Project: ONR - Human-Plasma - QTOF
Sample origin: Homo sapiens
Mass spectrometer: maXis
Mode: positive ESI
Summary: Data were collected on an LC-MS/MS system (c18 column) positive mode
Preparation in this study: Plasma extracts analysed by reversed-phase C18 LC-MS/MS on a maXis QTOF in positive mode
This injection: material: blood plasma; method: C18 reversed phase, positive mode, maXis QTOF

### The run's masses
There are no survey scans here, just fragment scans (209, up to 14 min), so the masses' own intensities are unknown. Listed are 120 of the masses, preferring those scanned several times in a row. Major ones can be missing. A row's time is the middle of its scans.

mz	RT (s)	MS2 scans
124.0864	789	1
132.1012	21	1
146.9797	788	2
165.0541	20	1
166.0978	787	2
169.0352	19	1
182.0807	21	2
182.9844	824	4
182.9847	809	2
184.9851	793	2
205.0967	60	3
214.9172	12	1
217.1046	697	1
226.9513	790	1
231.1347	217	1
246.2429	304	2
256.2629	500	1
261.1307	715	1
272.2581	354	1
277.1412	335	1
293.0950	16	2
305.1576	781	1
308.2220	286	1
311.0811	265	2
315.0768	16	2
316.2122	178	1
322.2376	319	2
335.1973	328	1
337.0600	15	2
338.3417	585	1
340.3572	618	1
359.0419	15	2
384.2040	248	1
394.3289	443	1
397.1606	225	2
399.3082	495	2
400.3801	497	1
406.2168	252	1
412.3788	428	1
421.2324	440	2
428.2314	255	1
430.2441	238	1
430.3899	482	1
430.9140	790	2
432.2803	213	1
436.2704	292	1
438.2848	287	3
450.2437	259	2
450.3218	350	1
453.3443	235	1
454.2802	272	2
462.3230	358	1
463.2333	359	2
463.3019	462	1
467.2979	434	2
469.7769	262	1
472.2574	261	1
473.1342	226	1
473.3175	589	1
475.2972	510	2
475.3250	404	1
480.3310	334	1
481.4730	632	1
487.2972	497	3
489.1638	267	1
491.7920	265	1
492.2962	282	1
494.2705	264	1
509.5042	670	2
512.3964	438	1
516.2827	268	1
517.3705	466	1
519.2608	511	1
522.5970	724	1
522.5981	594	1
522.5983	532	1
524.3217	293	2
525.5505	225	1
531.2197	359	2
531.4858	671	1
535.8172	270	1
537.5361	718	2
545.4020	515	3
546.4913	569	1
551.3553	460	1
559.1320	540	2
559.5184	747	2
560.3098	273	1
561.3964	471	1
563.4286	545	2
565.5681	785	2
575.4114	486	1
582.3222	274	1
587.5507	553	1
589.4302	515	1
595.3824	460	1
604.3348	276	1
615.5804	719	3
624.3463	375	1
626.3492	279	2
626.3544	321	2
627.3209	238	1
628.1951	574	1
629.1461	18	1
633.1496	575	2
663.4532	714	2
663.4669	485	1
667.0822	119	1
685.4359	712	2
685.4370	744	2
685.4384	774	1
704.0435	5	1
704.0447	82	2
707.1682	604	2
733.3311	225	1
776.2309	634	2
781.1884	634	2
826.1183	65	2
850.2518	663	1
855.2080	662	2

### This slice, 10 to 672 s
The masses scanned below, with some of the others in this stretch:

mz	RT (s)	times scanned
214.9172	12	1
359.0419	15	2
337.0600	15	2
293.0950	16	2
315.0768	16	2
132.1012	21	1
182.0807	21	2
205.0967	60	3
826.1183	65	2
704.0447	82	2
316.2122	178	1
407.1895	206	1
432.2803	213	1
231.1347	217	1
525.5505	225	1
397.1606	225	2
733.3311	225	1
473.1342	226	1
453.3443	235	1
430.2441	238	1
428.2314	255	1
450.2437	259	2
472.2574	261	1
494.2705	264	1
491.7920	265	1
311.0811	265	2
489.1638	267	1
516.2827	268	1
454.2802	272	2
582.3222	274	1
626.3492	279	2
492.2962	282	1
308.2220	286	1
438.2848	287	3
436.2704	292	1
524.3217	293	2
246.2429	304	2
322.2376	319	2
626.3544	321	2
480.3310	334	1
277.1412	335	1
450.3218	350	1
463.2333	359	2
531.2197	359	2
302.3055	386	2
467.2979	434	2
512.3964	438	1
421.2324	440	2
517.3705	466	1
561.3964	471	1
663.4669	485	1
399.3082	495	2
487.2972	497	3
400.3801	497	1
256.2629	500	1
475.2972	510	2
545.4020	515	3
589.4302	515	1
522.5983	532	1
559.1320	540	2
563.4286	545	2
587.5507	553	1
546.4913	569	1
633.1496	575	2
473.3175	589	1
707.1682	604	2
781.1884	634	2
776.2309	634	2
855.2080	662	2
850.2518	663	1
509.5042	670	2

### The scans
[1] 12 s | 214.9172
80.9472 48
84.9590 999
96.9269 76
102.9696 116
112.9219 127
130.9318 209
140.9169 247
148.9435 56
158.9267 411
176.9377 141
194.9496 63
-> Likely inorganic or metal-containing ion. Confidence 0.80.

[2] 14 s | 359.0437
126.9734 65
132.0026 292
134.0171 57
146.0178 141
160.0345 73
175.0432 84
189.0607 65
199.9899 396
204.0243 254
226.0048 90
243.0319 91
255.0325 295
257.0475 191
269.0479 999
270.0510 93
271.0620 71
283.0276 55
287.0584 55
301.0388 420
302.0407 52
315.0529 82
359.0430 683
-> [2M+Na]+ of C5H4N4O3; best candidate, uncertain: Uric acid, O=c1[nH]c(=O)c2[nH]c(O)nc2[nH]1. Another ion of the same compound would help confirm this. Confidence 0.51.

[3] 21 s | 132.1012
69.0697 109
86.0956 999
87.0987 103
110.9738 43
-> Assigned ions: 86.0956 C5H12N+, 69.0697 C5H9+. Tentatively Leucine, CC(C)CC(N)C(=O)O or a related isomer (C6H13NO2, [M+H]+). Confidence 0.56.

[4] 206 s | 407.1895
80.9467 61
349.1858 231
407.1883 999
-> Tentative composition C16H32NaO10+. A better scan would help confirm this. Confidence 0.88.

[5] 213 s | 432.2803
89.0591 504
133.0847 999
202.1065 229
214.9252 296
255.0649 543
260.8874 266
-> Fragments: 133.0847 C6H13O3+, 89.0591 C4H9O2+. Tentative composition C18H42NO10+. Confidence 0.76.

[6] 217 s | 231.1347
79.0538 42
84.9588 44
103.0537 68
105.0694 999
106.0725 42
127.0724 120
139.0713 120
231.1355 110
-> C11H15N6+; most likely C11H14N6 as [M+H]+. No structure assigned. Confidence 0.79.
Possible structures for C11H14N6 [M+H]+ (probability): 2-N-[(2-methylphenyl)methyl]-1,3,5-triazine-2,4,6-triamine, Cc1ccccc1CNc1nc(N)nc(N)n1, p=50%; 2-N-[(4-methylphenyl)methyl]-1,3,5-triazine-2,4,6-triamine, Cc1ccc(CNc2nc(N)nc(N)n2)cc1, p=4%; not listed, p=46%

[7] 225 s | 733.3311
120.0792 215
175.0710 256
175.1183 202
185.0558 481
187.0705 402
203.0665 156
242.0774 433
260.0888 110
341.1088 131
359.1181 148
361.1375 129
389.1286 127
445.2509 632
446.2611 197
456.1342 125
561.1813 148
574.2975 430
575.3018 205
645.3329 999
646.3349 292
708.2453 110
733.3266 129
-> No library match. Formula: undetermined. Small ions: 120.0792 C8H10N+. Possible markers: 120.0792 (phenylalanine immonium).

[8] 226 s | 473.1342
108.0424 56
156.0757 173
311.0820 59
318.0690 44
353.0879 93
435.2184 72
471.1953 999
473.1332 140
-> Fragment formulas: 318.0690 C14H12N3O6+, 156.0757 C6H10N3O2+. C18H25N4O9S+; most likely C18H24N4O9S as [M+H]+. No structure assigned. Some main peaks are unassigned, so the spectrum may be mixed.

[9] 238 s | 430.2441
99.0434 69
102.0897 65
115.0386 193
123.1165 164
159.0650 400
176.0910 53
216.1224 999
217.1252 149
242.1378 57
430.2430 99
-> Peaks explained: 216.1224 C10H18NO4+, 159.0650 C7H11O4+. [M+H]+ of C21H35NO8, probably COC(=O)CCC(=O)OCCN1C(C)(C)CC(OC(=O)CCC(=O)OC)CC1(C)C. Confidence 0.78.
Possible structures for C21H35NO8 [M+H]+ (probability): COC(=O)CCC(=O)OCCN1C(C)(C)CC(OC(=O)CCC(=O)OC)CC1(C)C, p=78%; not listed, p=22%

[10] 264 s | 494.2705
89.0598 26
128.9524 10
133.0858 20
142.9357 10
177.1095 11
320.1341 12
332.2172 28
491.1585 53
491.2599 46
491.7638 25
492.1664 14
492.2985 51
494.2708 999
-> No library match. Formula: undetermined. Mass differences fit C6H10O5 to 332.2172. Small ions: 133.0858 C6H13O3+, 89.0598 C4H9O2+. Possible markers: 133.0858 (polyethylene glycol unit), 89.0598 (polyethylene glycol unit).

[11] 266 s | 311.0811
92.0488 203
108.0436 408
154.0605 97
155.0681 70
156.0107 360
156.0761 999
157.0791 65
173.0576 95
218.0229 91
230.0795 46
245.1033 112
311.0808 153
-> Fragment formulas: 156.0761 C6H10N3O2+, 156.0107 C6H6NO2S+, 108.0436 C6H6NO+. [M+H]+ of C12H14N4O4S, probably Sulfadimethoxine, COc1cc(NS(=O)(=O)c2ccc(N)cc2)nc(OC)n1. Confidence 0.79. Likely class: Benzene and substituted derivatives.
Possible structures for C12H14N4O4S [M+H]+ (probability): Sulfadimethoxine, COc1cc(NS(=O)(=O)c2ccc(N)cc2)nc(OC)n1, p=79%; sulphamoprine, COc1cc(OC)nc(NS(=O)(=O)c2ccc(N)cc2)n1, p=9%; Sulfadoxine, COc1ncnc(NS(=O)(=O)c2ccc(N)cc2)c1OC, p=5%; not listed, p=7%

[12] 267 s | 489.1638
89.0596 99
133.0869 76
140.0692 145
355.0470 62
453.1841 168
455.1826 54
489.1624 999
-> Tentative composition C24H31ClNaO7+. A better scan would help confirm this.

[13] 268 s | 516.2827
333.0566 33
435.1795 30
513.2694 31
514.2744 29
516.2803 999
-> Tentative composition C22H46NO10S+. A better scan would help confirm this.

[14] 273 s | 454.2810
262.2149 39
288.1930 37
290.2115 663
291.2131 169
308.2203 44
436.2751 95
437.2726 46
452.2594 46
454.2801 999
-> C24H40NO7+; most likely C24H39NO7 as [M+H]+. No structure assigned. Confidence 0.87.

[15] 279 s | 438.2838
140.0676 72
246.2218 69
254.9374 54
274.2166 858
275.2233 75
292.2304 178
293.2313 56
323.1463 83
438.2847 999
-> Fragment formulas: 323.1463 C17H23O6+, 274.2166 C18H28NO+. Tentative composition C24H40NO6+. Confidence 0.57.

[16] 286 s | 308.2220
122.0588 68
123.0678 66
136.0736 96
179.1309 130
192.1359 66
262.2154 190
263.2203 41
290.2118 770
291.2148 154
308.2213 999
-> The ion is C18H30NO3+. A better scan would help confirm this.

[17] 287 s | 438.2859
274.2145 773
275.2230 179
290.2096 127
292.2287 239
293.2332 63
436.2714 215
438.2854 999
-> Fragments: 290.2096 C18H28NO2+, 274.2145 C18H28NO+. Tentative composition C24H40NO6+. Confidence 0.57.

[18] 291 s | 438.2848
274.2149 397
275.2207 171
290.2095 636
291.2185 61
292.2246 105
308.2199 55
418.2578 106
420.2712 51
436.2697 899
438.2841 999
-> Tentative composition C24H40NO6+. A better scan would help confirm this. Confidence 0.57.

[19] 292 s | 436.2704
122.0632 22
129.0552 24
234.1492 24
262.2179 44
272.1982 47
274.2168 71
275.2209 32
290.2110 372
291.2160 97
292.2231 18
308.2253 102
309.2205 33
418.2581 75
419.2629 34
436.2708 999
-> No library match. Tentative formulas, best first: C21H42NO6S+, score 0.10. Mass differences fit H2O to 418.2581, C6H10O4 to 290.2110, C6H10O5 to 274.2168.

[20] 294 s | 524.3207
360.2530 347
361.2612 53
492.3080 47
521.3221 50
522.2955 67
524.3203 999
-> C28H46NO8+; most likely C28H45NO8 as [M+H]+. No structure assigned. Confidence 0.90.

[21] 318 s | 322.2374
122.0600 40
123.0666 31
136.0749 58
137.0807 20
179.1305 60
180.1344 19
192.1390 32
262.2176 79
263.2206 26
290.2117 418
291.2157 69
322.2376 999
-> The ion is C19H32NO3+. A better scan would help confirm this.

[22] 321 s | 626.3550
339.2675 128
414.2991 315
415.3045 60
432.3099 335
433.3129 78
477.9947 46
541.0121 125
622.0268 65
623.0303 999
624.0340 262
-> The ion is C32H52NO11+. A better scan would help confirm this. Some main peaks are unassigned, so the spectrum may be mixed.

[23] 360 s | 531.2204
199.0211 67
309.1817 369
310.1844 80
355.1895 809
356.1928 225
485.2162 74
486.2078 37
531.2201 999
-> Peaks explained: 355.1895 C22H27O4+, 199.0211 C6H8NaO6+. C26H36NaO10+; most likely C26H36O10 as [M+Na]+. No structure assigned. Confidence 0.90.

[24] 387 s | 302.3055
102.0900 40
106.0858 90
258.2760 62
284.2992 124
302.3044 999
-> The ion is C18H40NO2+. Confidence 1.00.

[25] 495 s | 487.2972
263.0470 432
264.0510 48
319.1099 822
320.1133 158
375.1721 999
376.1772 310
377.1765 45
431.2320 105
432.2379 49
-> Tentative composition C29H44O4P+. A better scan would help confirm this.

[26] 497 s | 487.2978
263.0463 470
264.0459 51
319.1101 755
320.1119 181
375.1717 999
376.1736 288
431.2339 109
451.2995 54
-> [M+H]+ of C29H43O4P; best candidate, uncertain: CC(C)(C)c1cc2c(c(C(C)(C)C)c1)OP(=O)(O)Oc1c(cc(C(C)(C)C)cc1C(C)(C)C)C2. A better scan would help confirm this. Confidence 0.51.
Possible structures for C29H43O4P [M+H]+ (probability): CC(C)(C)c1cc2c(c(C(C)(C)C)c1)OP(=O)(O)Oc1c(cc(C(C)(C)C)cc1C(C)(C)C)C2, p=51%; not listed, p=49%

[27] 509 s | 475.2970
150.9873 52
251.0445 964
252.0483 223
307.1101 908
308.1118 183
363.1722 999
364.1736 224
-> Tentative composition C28H44O4P+. The call may need more than this one scan.

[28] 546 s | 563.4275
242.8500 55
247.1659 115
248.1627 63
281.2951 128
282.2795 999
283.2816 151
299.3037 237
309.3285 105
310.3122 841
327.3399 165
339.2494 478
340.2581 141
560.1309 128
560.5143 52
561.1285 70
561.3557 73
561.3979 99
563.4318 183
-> Tentative composition C32H60NaO6+. A better scan would help confirm this. Some main peaks are unassigned, so the spectrum may be mixed.

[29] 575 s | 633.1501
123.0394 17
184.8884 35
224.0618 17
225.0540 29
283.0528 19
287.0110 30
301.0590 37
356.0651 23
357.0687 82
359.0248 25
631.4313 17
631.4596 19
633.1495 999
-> Likely siloxane background ion. A better scan would help confirm this. Confidence 0.93.

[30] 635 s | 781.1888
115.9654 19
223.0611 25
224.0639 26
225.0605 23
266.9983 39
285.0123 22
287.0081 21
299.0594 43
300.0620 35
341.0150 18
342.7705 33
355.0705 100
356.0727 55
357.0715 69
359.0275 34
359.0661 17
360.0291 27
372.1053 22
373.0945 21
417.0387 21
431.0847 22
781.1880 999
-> Likely siloxane background ion. Confidence 0.95.

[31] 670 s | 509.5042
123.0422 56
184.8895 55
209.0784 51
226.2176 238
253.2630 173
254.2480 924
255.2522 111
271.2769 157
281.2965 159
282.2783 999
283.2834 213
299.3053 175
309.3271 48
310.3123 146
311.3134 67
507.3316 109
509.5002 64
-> The ion is C32H65N2O2+. A better scan would help confirm this.

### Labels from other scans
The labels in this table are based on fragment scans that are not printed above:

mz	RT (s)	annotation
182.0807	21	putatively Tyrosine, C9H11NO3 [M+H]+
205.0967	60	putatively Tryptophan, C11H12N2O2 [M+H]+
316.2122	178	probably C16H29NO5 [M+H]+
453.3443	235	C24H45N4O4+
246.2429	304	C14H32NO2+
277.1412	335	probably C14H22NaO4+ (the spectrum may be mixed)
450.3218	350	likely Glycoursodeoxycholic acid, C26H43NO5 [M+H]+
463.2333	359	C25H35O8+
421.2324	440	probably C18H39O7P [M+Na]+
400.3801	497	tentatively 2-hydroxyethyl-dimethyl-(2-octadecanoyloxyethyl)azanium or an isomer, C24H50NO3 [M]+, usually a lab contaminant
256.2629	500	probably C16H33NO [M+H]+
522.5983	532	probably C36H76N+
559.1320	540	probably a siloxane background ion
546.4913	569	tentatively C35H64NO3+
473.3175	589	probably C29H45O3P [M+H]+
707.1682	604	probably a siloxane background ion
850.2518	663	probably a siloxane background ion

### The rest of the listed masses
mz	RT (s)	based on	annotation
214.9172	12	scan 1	probably an inorganic or metal-containing ion
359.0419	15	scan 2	tentatively Uric acid, C5H4N4O3 [2M+Na]+
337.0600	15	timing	probably [2M+H]+ of the molecule that gives 359.0419 (tentatively Uric acid)
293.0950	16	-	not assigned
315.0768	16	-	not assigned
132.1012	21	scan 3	tentatively Leucine or an isomer, C6H13NO2 [M+H]+
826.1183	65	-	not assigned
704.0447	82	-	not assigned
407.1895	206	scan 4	tentatively C16H32NaO10+
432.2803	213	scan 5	tentatively C18H42NO10+
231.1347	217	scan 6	probably C11H14N6 [M+H]+
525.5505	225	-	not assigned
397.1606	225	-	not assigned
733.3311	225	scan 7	not assigned
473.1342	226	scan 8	probably C18H24N4O9S [M+H]+ (the spectrum may be mixed)
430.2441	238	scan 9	likely COC(=O)CCC(=O)OCCN1C(C)(C)CC(OC(=O)CCC(=O)OC)CC1(C)C, C21H35NO8 [M+H]+, usually a lab contaminant
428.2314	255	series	likely an ethoxylated polymer, one of a series with steps of C2H4O
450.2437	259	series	likely an ethoxylated polymer, one of a series with steps of C2H4O
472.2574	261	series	likely an ethoxylated polymer, one of a series with steps of C2H4O
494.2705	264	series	likely an ethoxylated polymer, one of a series with steps of C2H4O
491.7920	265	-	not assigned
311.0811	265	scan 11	likely Sulfadimethoxine, C12H14N4O4S [M+H]+, often an added standard
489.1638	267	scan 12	tentatively C24H31ClNaO7+
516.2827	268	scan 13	tentatively C22H46NO10S+, in a PEG-type series, so probably a contaminant
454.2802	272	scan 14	probably C24H39NO7 [M+H]+
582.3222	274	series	likely an ethoxylated polymer, one of a series with steps of C2H4O
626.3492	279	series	likely an ethoxylated polymer, one of a series with steps of C2H4O
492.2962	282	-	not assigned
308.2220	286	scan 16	probably C18H30NO3+
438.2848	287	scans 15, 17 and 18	tentatively C24H40NO6+
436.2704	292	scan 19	not assigned
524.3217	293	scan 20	probably C28H45NO8 [M+H]+
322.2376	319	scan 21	probably C19H32NO3+
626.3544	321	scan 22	probably C32H52NO11+ (the spectrum may be mixed)
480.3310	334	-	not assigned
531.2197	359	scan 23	probably C26H36O10 [M+Na]+
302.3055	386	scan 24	C18H40NO2+
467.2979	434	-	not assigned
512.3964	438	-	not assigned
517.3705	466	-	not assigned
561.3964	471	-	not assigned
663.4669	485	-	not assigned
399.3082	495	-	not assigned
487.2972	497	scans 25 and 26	tentatively CC(C)(C)c1cc2c(c(C(C)(C)C)c1)OP(=O)(O)Oc1c(cc(C(C)(C)C)cc1C(C)(C)C)C2, C29H43O4P [M+H]+, usually a lab contaminant
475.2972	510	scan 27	tentatively C28H44O4P+
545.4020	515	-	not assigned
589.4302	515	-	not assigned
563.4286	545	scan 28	tentatively C32H60NaO6+ (the spectrum may be mixed)
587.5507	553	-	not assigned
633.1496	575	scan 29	probably a siloxane background ion
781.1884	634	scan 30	probably a siloxane background ion
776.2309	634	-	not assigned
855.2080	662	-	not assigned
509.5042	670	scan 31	probably C32H65N2O2+

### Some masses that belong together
- At 15 s, 2 masses probably come from one molecule, tentatively Uric acid (C5H4N4O3): 359.0419 [2M+Na]+ and 337.0600 [2M+H]+.